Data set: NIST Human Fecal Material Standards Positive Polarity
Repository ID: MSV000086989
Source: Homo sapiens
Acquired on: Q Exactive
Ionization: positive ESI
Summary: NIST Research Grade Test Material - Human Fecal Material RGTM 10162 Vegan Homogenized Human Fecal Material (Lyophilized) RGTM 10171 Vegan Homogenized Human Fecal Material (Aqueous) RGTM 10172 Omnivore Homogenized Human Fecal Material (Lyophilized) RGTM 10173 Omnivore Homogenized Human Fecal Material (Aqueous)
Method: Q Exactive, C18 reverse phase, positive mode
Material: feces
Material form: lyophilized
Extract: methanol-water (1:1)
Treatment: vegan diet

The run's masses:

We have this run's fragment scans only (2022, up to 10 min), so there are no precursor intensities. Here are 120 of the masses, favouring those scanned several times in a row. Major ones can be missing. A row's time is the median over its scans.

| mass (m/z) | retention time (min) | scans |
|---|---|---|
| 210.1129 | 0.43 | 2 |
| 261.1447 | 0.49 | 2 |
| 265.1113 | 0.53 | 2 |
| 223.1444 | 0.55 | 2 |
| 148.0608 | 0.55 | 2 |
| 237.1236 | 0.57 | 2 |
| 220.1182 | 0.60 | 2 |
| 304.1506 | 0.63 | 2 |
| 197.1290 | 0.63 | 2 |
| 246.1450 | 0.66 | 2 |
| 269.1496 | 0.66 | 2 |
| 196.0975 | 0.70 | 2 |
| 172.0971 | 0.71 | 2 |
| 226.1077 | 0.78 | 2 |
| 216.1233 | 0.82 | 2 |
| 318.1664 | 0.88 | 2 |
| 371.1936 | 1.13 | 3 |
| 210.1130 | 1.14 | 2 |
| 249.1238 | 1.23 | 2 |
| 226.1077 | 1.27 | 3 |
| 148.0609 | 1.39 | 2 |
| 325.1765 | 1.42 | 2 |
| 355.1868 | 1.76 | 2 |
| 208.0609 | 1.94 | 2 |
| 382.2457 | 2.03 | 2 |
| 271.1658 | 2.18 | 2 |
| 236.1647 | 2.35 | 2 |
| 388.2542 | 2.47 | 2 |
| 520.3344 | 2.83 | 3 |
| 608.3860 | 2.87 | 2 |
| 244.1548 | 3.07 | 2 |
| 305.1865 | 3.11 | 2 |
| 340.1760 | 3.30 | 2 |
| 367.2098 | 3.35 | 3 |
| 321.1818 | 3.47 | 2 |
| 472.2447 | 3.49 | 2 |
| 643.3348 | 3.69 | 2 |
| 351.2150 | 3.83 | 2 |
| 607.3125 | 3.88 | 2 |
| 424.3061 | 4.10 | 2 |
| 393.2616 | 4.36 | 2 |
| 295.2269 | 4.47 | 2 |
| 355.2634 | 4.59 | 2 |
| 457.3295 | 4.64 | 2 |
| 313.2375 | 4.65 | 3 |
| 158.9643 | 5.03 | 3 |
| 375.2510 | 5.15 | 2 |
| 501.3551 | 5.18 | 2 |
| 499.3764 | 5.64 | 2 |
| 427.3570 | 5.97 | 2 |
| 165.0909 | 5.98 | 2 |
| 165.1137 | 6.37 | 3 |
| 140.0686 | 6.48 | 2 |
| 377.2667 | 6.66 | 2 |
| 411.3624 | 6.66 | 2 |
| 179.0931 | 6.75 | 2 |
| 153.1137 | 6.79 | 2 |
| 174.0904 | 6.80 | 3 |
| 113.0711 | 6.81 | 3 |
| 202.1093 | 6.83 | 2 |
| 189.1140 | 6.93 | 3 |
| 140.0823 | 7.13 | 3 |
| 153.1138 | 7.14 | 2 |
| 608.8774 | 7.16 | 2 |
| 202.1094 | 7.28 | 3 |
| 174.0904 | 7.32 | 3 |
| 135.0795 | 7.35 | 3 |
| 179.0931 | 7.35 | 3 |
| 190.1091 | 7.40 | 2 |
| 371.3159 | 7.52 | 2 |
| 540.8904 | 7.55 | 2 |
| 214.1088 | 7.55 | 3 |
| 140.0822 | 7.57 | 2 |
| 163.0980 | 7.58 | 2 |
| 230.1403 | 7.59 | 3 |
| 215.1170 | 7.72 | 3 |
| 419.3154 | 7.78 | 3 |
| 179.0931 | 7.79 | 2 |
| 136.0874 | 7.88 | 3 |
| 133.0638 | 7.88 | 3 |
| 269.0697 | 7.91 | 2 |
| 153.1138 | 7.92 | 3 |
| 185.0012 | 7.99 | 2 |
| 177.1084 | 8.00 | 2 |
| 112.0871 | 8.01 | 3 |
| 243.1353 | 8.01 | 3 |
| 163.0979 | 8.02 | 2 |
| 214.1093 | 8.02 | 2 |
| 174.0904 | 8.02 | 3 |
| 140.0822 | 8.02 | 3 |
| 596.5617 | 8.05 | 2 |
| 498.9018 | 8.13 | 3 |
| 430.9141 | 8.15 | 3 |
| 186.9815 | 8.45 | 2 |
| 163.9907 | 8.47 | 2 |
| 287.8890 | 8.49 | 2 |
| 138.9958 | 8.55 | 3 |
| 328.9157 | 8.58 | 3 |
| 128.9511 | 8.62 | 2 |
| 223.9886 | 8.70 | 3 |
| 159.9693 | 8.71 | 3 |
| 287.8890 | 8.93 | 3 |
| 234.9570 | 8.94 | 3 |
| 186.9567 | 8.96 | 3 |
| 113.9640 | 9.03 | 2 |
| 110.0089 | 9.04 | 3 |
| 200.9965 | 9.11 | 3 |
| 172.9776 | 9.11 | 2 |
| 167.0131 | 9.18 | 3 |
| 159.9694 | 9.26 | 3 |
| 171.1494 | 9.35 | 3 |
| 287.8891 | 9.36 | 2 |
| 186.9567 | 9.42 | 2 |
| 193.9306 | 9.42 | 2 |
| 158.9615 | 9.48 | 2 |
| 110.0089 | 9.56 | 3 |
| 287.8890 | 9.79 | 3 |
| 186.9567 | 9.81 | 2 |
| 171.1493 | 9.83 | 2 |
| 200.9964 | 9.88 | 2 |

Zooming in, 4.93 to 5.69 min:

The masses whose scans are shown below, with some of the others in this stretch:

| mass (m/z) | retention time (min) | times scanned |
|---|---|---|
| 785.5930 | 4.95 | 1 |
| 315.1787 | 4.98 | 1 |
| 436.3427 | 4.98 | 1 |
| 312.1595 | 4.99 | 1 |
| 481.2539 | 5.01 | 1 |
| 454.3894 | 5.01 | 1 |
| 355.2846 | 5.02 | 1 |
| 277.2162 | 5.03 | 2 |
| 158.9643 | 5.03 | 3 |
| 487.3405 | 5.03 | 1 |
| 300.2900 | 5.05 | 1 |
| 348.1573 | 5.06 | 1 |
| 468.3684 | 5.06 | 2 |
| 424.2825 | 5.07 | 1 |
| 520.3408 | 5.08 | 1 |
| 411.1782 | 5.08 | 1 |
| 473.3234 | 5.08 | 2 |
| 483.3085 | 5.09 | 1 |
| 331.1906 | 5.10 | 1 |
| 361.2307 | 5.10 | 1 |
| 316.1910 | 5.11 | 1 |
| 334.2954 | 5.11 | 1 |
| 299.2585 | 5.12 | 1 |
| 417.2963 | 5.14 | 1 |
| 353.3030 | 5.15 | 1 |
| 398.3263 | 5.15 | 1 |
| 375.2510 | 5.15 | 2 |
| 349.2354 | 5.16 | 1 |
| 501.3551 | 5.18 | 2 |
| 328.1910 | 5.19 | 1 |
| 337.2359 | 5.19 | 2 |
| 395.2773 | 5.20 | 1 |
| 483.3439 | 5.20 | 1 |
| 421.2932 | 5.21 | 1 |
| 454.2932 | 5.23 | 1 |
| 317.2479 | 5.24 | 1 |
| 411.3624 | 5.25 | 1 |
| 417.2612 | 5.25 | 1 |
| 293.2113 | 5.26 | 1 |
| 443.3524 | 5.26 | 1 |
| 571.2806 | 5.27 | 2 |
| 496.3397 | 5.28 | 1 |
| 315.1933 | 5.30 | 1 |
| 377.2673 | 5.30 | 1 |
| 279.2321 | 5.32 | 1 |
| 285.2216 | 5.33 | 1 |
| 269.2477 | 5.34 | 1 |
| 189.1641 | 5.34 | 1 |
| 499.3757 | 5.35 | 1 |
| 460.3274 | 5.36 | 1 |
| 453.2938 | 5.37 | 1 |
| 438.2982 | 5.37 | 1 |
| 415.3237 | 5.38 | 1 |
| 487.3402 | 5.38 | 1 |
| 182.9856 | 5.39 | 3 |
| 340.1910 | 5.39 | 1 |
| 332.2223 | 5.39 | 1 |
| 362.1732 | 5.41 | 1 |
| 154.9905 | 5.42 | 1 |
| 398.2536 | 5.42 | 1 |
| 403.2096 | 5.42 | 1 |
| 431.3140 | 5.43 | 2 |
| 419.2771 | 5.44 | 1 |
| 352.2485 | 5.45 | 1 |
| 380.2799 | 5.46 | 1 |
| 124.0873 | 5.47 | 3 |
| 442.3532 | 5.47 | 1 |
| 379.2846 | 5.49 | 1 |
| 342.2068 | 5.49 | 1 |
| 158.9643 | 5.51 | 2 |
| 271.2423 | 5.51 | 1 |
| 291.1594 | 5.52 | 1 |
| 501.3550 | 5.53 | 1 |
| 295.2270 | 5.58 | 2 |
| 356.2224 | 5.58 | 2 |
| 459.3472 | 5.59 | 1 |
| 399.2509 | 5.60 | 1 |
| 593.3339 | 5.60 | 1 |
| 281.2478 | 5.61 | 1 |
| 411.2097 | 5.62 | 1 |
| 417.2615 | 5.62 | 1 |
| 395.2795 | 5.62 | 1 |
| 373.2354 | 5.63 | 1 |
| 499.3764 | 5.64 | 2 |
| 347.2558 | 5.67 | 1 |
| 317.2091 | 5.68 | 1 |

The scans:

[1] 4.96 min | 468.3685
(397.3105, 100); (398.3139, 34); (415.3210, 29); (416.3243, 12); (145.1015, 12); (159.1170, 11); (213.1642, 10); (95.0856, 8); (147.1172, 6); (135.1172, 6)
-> [M+NH4]+, C27H46O5, C1CC(C(C)CCCC(C)C(=O)O)C2(C)C(O)CC3C(C(O)CC4CC(O)CCC43C)C12, trihydroxycholestanoic acid [level 2]. Compound class: Steroids and steroid derivatives.
Peak assignments: 95.0856 C7H11+; 135.1172 C10H15+; 145.1015 C11H13+; 147.1172 C11H15+; 159.1170 C12H15+; 213.1642 C16H21+; 397.3105 C27H41O2+; 415.3210 C27H43O3+ (loss of 2 H2O + NH3)

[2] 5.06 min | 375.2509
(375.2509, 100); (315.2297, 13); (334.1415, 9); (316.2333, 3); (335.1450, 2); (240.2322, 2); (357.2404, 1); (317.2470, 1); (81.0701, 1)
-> Ion C21H36NaO4+, likely [M+Na]+ of C21H36O4; structure open.

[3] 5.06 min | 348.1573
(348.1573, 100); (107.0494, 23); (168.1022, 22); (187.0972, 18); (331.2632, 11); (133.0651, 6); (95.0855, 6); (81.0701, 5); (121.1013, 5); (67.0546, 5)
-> Tentatively O=C(C=CC=CCCC=Cc1ccc2c(c1)OCO2)N1CCCC1 (C20H23NO3, [M+Na]+). Estimated probability 0.66. Class: Benzodioxoles. This ion alone may not settle the call.
Peak assignments: 67.0546 C5H7+; 81.0701 C6H9+; 95.0855 C7H11+; 107.0494 C7H7O+; 121.1013 C9H13+; 133.0651 C9H9O+; 168.1022 C9H14NO2+; 187.0972 C10H14NNaO+•; 348.1573 precursor

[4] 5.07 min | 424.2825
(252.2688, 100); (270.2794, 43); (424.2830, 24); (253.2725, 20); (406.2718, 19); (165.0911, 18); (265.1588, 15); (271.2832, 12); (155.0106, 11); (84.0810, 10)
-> Ion C20H43NO6P+, likely [M+H]+ of C20H42NO6P; structure open. Estimated probability 0.85.
Peak assignments: 84.0810 C5H10N+; 155.0106 C3H8O5P+; 165.0911 C10H13O2+; 252.2688 C17H34N+; 270.2794 C17H36NO+; 406.2718 C20H41NO5P+ (loss of H2O); 424.2830 precursor

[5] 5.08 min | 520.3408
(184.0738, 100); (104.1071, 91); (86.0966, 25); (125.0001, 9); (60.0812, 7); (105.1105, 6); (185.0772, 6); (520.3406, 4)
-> Fragments are those of a lysophosphatidylcholine. Mass fits LPC 18:2, C26H50NO7P, as [M+H]+. Double-bond position and branching are not determined.
Peak assignments: 60.0812 C3H10N+; 86.0966 C5H12N+; 104.1071 C5H14NO+; 125.0001 C2H6O4P+; 184.0738 C5H15NO4P+; 520.3406 precursor

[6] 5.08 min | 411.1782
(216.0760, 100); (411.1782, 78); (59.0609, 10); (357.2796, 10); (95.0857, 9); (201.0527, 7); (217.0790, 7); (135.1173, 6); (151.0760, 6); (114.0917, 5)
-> [M+Na]+ of C22H28O6; a weak lead is C=CCc1cc(OC)c(OC(C)C(O)c2ccc(OC)c(OC)c2)c(OC)c1 or something close to it. Estimated probability 0.52.
Candidates for C22H28O6 [M+Na]+, with the chance of each: 0.33 C=CCc1cc(OC)c(OC(C)C(O)c2ccc(OC)c(OC)c2)c(OC)c1; 0.10 C=CCc1cc(OC)c(OC(C)C(OC)c2ccc(O)c(OC)c2)c(OC)c1; 0.57 something else
Peak assignments: 95.0857 C7H11+; 135.1173 C10H15+; 151.0760 C9H11O2+; 201.0527 C10H10NaO3+; 216.0760 C11H13NaO3+•; 411.1782 precursor

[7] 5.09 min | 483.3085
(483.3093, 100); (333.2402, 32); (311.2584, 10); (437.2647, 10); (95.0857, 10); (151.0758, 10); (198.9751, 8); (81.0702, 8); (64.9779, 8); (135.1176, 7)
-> Best ion formula, uncertain: C28H44NaO5+. This ion alone may not settle the call. Estimated probability 0.78.
Peak assignments: 81.0702 C6H9+; 95.0857 C7H11+; 135.1176 C10H15+; 151.0758 C9H11O2+; 311.2584 C19H35O3+; 333.2402 C19H34NaO3+; 483.3093 precursor

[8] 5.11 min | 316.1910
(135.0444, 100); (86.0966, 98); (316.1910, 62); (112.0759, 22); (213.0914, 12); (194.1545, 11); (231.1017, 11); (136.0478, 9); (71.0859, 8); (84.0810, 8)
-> [M+H]+ of C19H25NO3. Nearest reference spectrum piperettine, O=C(CCCCC=Cc1ccc2c(c1)OCO2)N1CCCCC1; the fit is partial, so an isomer is as likely. Class: Organoheterocyclic compounds > Benzodioxoles.
Peak assignments: 84.0810 C5H10N+; 86.0966 C5H12N+; 112.0759 C6H10NO+; 135.0444 C8H7O2+; 194.1545 C12H20NO+; 213.0914 C14H13O2+; 231.1017 C14H15O3+ (loss of C5H11N); 316.1910 precursor

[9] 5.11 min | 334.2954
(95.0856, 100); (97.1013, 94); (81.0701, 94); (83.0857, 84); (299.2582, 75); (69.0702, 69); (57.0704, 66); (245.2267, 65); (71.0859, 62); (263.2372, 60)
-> [M+NH4]+ of C18H36O4. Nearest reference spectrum 9,10-Dihydroxystearic acid, C(CCCCCC(O)C(O)CCCCCCCC)CC(=O)O; the fit is partial, so an isomer is as likely. Chain isomers are possible.
Peak assignments: 57.0704 C4H9+; 69.0702 C5H9+; 71.0859 C5H11+; 81.0701 C6H9+; 83.0857 C6H11+; 95.0856 C7H11+; 97.1013 C7H13+; 245.2267 C18H29+; 263.2372 C18H31O+; 299.2582 C18H35O3+ (loss of H2O + NH3)

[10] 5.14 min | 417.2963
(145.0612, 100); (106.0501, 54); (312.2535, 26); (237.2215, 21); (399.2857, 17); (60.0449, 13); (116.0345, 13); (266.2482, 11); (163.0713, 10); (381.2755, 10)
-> Ion C21H41N2O6+, likely [M+H]+ of C21H40N2O6; structure open. Estimated probability 1.00.
Candidates for C21H40N2O6 [M+H]+, with the chance of each: 0.15 CCCCCCCCCCCCCC(O)CC(=O)NCC(=O)NC(CO)C(=O)O (in silico); 0.06 CC(C)CCCCCCCCCCC(O)CC(=O)NCC(=O)NC(CO)C(=O)O (in silico); 0.79 something else
Peak assignments: 60.0449 C2H6NO+; 106.0501 C3H8NO3+; 116.0345 C4H6NO3+; 145.0612 C5H9N2O3+; 163.0713 C5H11N2O4+; 237.2215 C16H29O+; 266.2482 C17H32NO+; 312.2535 C18H34NO3+; 381.2755 C21H37N2O4+ (loss of 2 H2O); 399.2857 C21H39N2O5+ (loss of H2O)

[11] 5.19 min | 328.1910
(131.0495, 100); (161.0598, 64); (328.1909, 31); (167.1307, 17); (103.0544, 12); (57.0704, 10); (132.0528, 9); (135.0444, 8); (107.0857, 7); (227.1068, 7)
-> Composition C20H26NO3+; not identified further. Estimated probability 1.00.
Peak assignments: 57.0704 C4H9+; 103.0544 C8H7+; 107.0857 C8H11+; 131.0495 C9H7O+; 135.0444 C8H7O2+; 161.0598 C10H9O2+; 227.1068 C15H15O2+; 328.1909 precursor

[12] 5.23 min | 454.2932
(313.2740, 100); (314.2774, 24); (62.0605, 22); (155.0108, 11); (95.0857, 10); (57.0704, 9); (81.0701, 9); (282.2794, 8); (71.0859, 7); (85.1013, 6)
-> lysophosphatidylethanolamine; LPE 16:0; C21H44NO7P; [M+H]+.
Peak assignments: 57.0704 C4H9+; 62.0605 C2H8NO+; 71.0859 C5H11+; 81.0701 C6H9+; 85.1013 C6H13+; 95.0857 C7H11+; 155.0108 C3H8O5P+; 282.2794 C18H36NO+; 313.2740 C19H37O3+

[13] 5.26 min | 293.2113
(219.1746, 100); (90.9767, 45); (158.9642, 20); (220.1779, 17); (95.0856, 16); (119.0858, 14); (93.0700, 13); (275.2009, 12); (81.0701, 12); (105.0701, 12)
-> Composition C18H29O3+; not identified further. Estimated probability 0.99.
Peak assignments: 81.0701 C6H9+; 93.0700 C7H9+; 95.0856 C7H11+; 105.0701 C8H9+; 119.0858 C9H11+; 219.1746 C15H23O+ (loss of C3H6O2); 275.2009 C18H27O2+ (loss of H2O)

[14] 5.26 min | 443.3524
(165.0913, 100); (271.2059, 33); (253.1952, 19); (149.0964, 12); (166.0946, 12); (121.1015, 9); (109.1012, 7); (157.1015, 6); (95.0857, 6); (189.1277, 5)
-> Best ion formula, uncertain: C29H47O3+. Estimated probability 0.76.
Peak assignments: 95.0857 C7H11+; 109.1012 C8H13+; 121.1015 C9H13+; 149.0964 C10H13O+; 157.1015 C12H13+; 165.0913 C10H13O2+; 189.1277 C13H17O+; 253.1952 C19H25+; 271.2059 C19H27O+

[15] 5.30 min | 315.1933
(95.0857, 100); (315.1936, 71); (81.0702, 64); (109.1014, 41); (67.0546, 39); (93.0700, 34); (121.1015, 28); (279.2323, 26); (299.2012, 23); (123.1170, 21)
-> Composition C18H28NaO3+; not identified further. This ion alone may not settle the call. Estimated probability 0.97.
Peak assignments: 67.0546 C5H7+; 81.0702 C6H9+; 93.0700 C7H9+; 95.0857 C7H11+; 109.1014 C8H13+; 121.1015 C9H13+; 123.1170 C9H15+; 315.1936 precursor

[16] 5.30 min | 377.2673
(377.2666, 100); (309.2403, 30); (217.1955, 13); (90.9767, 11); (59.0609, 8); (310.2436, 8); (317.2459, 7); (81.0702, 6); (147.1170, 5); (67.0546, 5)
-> Composition C21H38NaO4+; not identified further. This ion alone may not settle the call. Estimated probability 0.90.
Peak assignments: 67.0546 C5H7+; 81.0702 C6H9+; 147.1170 C11H15+; 217.1955 C16H25+; 309.2403 C17H34NaO3+ (loss of C4H4O); 317.2459 C19H34NaO2+ (loss of C2H4O2); 377.2666 precursor

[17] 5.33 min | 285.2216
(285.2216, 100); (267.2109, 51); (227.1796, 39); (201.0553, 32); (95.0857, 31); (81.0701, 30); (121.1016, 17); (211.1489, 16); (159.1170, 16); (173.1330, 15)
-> Composition C20H29O+; not identified further. Estimated probability 1.00.
Peak assignments: 81.0701 C6H9+; 95.0857 C7H11+; 121.1016 C9H13+; 159.1170 C12H15+; 173.1330 C13H17+; 211.1489 C16H19+ (loss of C4H10O); 227.1796 C17H23+ (loss of C3H6O); 267.2109 C20H27+ (loss of H2O); 285.2216 precursor

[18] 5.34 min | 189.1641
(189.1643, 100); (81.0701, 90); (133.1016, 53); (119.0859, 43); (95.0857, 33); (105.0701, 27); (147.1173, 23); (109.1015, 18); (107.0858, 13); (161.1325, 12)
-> Composition C14H21+; not identified further. Estimated probability 1.00.
Peak assignments: 81.0701 C6H9+; 95.0857 C7H11+ (loss of C7H10); 105.0701 C8H9+ (loss of C6H12); 107.0858 C8H11+ (loss of C6H10); 109.1015 C8H13+ (loss of C6H8); 119.0859 C9H11+ (loss of C5H10); 133.1016 C10H13+ (loss of C4H8); 147.1173 C11H15+ (loss of C3H6); 161.1325 C12H17+ (loss of C2H4); 189.1643 precursor

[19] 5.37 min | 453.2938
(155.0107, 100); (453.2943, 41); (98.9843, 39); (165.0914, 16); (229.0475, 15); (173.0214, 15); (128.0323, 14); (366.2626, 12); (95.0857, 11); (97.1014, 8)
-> Ion C22H42N2NaO6+, likely [M+Na]+ of C22H42N2O6; structure open. This scan alone may not settle the call. Estimated probability 0.90.
Candidates for C22H42N2O6 [M+Na]+, with the chance of each: 0.04 N-3-hydroxy-13-methyl-hexadecanoyl glycyl-serine, CC(C)CCCCCCCCCCCC(O)CC(=O)NCC(=O)NC(CO)C(=O)O; 0.03 CCCCCCCCCCCCCCCC(=O)NC(CO)C(=O)NC(CO)C(=O)O (in silico); 0.03 CCCC(C)CCCCCCCCCC(O)CC(=O)NCC(=O)NC(CO)C(=O)O; 0.90 something else
Peak assignments: 95.0857 C7H11+; 97.1014 C7H13+; 128.0323 C3H7NNaO3+; 165.0914 C10H13O2+; 366.2626 C19H37NNaO4+ (loss of C3H5NO2); 453.2943 precursor

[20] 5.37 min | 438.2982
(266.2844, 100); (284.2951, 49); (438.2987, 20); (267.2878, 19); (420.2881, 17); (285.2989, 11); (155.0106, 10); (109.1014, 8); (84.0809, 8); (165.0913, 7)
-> Tentative: LPE O-16:1 (C21H44NO6P, [M+H]+). Double-bond position and branching are not determined. Class: ether lysophosphatidylethanolamine.
Peak assignments: 84.0809 C5H10N+; 155.0106 C3H8O5P+; 266.2844 C18H36N+; 284.2951 C18H38NO+; 420.2881 C21H43NO5P+ (loss of H2O); 438.2987 precursor

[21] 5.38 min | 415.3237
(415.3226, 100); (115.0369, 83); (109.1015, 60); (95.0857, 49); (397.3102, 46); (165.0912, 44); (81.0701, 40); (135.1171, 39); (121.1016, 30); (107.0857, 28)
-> Fragments with one fitting formula: 135.1171 C10H15+, 121.1016 C9H13+, 109.1015 C8H13+, 107.0857 C8H11+, 95.0857 C7H11+, 81.0701 C6H9+. No formula scored well. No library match.

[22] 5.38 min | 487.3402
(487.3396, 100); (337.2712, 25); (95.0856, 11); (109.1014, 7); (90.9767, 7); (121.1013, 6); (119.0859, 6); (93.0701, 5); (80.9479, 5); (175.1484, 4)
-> Best ion formula, uncertain: C25H47N2O7+. The call may need more than this one scan. Estimated probability 0.50.
Peak assignments: 93.0701 C7H9+; 95.0856 C7H11+; 109.1014 C8H13+; 119.0859 C9H11+; 121.1013 C9H13+; 175.1484 C13H19+; 337.2712 C16H37N2O5+; 487.3396 precursor

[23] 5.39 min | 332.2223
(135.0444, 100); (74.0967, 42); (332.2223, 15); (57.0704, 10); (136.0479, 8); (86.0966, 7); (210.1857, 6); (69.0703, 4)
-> Composition C20H30NO3+; not identified further. Estimated probability 1.00. Class: Benzodioxoles.
Peak assignments: 57.0704 C4H9+; 69.0703 C5H9+; 74.0967 C4H12N+; 86.0966 C5H12N+; 135.0444 C8H7O2+; 210.1857 C13H24NO+; 332.2223 precursor

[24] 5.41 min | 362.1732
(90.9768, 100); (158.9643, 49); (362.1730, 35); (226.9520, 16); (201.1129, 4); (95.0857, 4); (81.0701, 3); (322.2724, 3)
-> Composition C21H25NNaO3+; not identified further. This ion alone may not settle the call. Some main peaks are unassigned, so the spectrum may be mixed.

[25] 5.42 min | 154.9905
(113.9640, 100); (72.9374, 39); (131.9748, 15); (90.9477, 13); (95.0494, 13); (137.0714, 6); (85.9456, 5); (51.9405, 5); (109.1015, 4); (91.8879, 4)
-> Reads as inorganic or metal-containing ion. Estimated probability 0.80.

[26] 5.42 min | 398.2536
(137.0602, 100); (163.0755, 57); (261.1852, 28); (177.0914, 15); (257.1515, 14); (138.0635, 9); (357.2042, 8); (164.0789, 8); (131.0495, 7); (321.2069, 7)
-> [M+NH4]+ of C21H32O6; a weak lead is Diacetoxy-6-gingerdiol, CCCCCC(CC(CCc1ccc(O)c(OC)c1)OC(C)=O)OC(C)=O or something close to it. Estimated probability 0.63. Class: Fatty Acyls.
Peak assignments: 131.0495 C9H7O+; 137.0602 C8H9O2+; 163.0755 C10H11O2+; 177.0914 C11H13O2+; 261.1852 C17H25O2+; 321.2069 C19H29O4+ (loss of C2H7NO2)

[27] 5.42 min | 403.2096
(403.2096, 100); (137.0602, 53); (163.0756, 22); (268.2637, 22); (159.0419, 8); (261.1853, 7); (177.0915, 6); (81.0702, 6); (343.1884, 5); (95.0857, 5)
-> Appears at about the same time as scan 26, and together they fit one molecule, C21H32O6, as [M+NH4]+ there and [M+Na]+ here. [M+Na]+ of C21H32O6; a weak lead is Diacetoxy-6-gingerdiol, CCCCCC(CC(CCc1ccc(O)c(OC)c1)OC(C)=O)OC(C)=O or something close to it. Estimated probability 0.65. Class: Fatty Acyls.
Peak assignments: 81.0702 C6H9+; 95.0857 C7H11+; 137.0602 C8H9O2+; 159.0419 C8H8NaO2+; 163.0756 C10H11O2+; 177.0915 C11H13O2+; 261.1853 C17H25O2+; 343.1884 C19H28NaO4+ (loss of C2H4O2); 403.2096 precursor

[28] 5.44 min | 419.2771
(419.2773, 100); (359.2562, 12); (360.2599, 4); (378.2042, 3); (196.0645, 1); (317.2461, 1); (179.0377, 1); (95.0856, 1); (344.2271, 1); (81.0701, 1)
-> Ion C23H40NaO5+, likely [M+Na]+ of C23H40O5; structure open. Estimated probability 0.90.
Peak assignments: 81.0701 C6H9+; 95.0856 C7H11+; 317.2461 C19H34NaO2+; 359.2562 C21H36NaO3+ (loss of C2H4O2); 419.2773 precursor

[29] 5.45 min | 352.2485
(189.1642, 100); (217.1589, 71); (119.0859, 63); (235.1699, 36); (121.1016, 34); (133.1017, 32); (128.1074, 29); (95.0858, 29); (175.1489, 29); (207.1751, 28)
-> Composition C20H34NO4+; not identified further. Estimated probability 1.00.
Peak assignments: 95.0858 C7H11+; 119.0859 C9H11+; 121.1016 C9H13+; 133.1017 C10H13+; 175.1489 C13H19+; 189.1642 C14H21+; 207.1751 C14H23O+; 217.1589 C15H21O+; 235.1699 C15H23O2+

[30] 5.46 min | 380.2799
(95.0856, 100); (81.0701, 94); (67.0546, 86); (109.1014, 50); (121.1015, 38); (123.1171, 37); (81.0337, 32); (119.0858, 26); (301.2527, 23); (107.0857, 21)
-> Composition C22H38NO4+; not identified further. Estimated probability 1.00.
Peak assignments: 67.0546 C5H7+; 81.0337 C5H5O+; 81.0701 C6H9+; 95.0856 C7H11+; 107.0857 C8H11+; 109.1014 C8H13+; 119.0858 C9H11+; 121.1015 C9H13+; 123.1171 C9H15+; 301.2527 C21H33O+ (loss of CH5NO3)

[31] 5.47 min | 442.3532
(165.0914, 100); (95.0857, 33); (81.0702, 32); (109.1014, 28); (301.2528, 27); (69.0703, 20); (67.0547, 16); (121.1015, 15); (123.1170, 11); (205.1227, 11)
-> Formula candidates: C25H48NO5+ 0.88. Assuming C25H48NO5+: fragments: 205.1227 C13H17O2+, 165.0914 C10H13O2+, 123.1170 C9H15+, 121.1015 C9H13+, 109.1014 C8H13+, 95.0857 C7H11+, 81.0702 C6H9+, 69.0703 C5H9+, 67.0547 C5H7+. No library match. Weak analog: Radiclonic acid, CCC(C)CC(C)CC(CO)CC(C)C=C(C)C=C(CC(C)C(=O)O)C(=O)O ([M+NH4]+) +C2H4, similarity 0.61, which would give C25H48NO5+.

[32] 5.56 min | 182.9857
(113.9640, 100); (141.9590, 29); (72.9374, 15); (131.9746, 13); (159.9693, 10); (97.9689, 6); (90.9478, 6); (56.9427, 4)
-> Reads as inorganic or metal-containing ion. Estimated probability 0.80.

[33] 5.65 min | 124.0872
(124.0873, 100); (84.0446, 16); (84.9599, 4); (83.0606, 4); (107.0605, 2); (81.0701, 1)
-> Best ion formula, uncertain: C6H10N3+.

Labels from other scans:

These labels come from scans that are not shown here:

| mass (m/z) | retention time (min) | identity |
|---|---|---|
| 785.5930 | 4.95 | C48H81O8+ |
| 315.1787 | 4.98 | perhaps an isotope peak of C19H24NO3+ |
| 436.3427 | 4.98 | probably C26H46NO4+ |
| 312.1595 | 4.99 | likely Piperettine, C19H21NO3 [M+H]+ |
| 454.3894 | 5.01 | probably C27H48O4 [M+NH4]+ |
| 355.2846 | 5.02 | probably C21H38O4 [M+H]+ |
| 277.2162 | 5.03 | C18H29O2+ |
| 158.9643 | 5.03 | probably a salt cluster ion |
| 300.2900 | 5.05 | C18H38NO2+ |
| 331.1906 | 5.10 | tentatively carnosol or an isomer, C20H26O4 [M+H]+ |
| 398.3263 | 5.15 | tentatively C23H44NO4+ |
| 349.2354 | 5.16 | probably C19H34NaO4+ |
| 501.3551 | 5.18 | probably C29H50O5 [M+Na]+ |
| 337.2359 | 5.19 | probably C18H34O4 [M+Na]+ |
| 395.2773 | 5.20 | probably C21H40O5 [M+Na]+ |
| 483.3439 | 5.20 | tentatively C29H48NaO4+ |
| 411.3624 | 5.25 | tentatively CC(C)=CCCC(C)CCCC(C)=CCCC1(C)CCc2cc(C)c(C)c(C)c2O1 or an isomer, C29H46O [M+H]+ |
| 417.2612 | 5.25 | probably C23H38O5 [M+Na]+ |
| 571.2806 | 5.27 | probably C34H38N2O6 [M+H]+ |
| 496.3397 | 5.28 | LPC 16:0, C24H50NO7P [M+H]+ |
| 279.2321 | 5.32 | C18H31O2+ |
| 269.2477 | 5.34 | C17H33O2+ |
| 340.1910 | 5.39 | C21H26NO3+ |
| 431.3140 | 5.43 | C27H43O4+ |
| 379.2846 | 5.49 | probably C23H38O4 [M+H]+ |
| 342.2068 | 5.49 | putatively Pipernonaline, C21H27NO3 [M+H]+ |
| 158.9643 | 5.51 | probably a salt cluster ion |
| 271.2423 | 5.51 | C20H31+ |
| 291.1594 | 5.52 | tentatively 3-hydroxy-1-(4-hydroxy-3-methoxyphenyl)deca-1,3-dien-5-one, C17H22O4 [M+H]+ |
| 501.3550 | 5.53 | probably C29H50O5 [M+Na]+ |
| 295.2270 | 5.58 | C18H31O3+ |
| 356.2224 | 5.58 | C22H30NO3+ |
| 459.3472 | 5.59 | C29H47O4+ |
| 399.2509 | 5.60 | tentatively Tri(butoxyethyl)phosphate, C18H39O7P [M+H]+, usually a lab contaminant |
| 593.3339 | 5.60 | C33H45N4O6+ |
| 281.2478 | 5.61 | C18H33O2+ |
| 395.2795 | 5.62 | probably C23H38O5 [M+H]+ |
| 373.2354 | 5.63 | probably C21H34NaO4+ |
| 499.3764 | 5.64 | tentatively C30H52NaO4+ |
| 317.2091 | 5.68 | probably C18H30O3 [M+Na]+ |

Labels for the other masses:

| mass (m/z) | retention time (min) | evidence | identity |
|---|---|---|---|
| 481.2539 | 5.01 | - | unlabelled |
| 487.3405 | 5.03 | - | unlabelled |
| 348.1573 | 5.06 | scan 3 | tentatively O=C(C=CC=CCCC=Cc1ccc2c(c1)OCO2)N1CCCC1, C20H23NO3 [M+Na]+ |
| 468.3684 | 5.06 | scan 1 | putatively trihydroxycholestanoic acid, C27H46O5 [M+NH4]+ |
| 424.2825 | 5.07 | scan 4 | probably C20H42NO6P [M+H]+ |
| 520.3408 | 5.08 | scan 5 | LPC 18:2, C26H50NO7P [M+H]+ |
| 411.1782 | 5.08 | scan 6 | tentatively C=CCc1cc(OC)c(OC(C)C(O)c2ccc(OC)c(OC)c2)c(OC)c1 or an isomer, C22H28O6 [M+Na]+ |
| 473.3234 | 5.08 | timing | probably [M+Na]+ of the molecule that gives 468.3684 (putatively trihydroxycholestanoic acid) |
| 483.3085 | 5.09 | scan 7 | tentatively C28H44NaO5+ |
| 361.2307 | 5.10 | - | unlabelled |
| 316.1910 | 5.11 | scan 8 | tentatively piperettine or an isomer, C19H25NO3 [M+H]+ |
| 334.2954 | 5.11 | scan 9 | tentatively 9,10-Dihydroxystearic acid or an isomer, C18H36O4 [M+NH4]+ |
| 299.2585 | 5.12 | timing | probably [M+H-H2O]+ of the molecule that gives 334.2954 (tentatively 9,10-Dihydroxystearic acid or an isomer) |
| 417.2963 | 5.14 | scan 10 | probably C21H40N2O6 [M+H]+ |
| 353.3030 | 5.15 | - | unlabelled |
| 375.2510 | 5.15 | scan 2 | probably C21H36O4 [M+Na]+ |
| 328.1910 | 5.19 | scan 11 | C20H26NO3+ |
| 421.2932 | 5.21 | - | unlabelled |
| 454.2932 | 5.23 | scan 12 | LPE 16:0, C21H44NO7P [M+H]+ |
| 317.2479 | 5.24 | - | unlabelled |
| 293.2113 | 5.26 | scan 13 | C18H29O3+ |
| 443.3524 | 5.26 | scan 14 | tentatively C29H47O3+ |
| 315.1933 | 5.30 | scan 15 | probably C18H28NaO3+ |
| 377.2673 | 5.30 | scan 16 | probably C21H38NaO4+ |
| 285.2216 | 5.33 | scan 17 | C20H29O+ |
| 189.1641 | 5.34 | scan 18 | C14H21+ |
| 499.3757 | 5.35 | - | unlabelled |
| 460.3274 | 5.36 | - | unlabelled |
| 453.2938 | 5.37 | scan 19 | probably C22H42N2O6 [M+Na]+ |
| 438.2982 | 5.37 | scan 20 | tentatively LPE O-16:1 or an isomer, C21H44NO6P [M+H]+ |
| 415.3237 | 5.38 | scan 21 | unlabelled |
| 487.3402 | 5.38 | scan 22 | tentatively C25H47N2O7+ |
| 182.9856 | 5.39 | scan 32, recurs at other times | probably an inorganic or metal-containing ion (perhaps background, or a peak's tail) |
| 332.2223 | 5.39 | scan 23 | C20H30NO3+ |
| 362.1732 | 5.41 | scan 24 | probably C21H25NNaO3+ (the spectrum may be mixed) |
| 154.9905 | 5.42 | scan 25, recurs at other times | probably an inorganic or metal-containing ion (perhaps background, or a peak's tail) |
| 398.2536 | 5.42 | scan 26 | tentatively Diacetoxy-6-gingerdiol or an isomer, C21H32O6 [M+NH4]+ |
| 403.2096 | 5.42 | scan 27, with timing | probably [M+Na]+ of the molecule that gives 398.2536 (tentatively Diacetoxy-6-gingerdiol or an isomer) |
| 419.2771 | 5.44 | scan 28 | probably C23H40O5 [M+Na]+ |
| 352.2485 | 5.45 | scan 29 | C20H34NO4+ |
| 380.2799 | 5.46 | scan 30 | C22H38NO4+ |
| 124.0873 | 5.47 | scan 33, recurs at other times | tentatively C6H10N3+ (perhaps background, or a peak's tail) |
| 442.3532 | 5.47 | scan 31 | unlabelled |
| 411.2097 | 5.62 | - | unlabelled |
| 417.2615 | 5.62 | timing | probably [M+Na]+ of the molecule that gives 395.2795 (C23H38O5) |
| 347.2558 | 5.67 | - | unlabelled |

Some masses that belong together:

- At 5.06 min, 2 masses probably come from one molecule, putatively trihydroxycholestanoic acid (C27H46O5): 468.3684 [M+NH4]+ and 473.3234 [M+Na]+.
- At 5.11 min, 2 masses probably come from one molecule, tentatively 9,10-Dihydroxystearic acid or an isomer (C18H36O4): 334.2954 [M+NH4]+ and 299.2585 [M+H-H2O]+.
- At 5.42 min, 2 masses probably come from one molecule, tentatively Diacetoxy-6-gingerdiol or an isomer (C21H32O6): 398.2536 [M+NH4]+ and 403.2096 [M+Na]+.
- At 5.62 min, 2 masses probably come from one molecule, C23H38O5: 395.2795 [M+H]+ and 417.2615 [M+Na]+.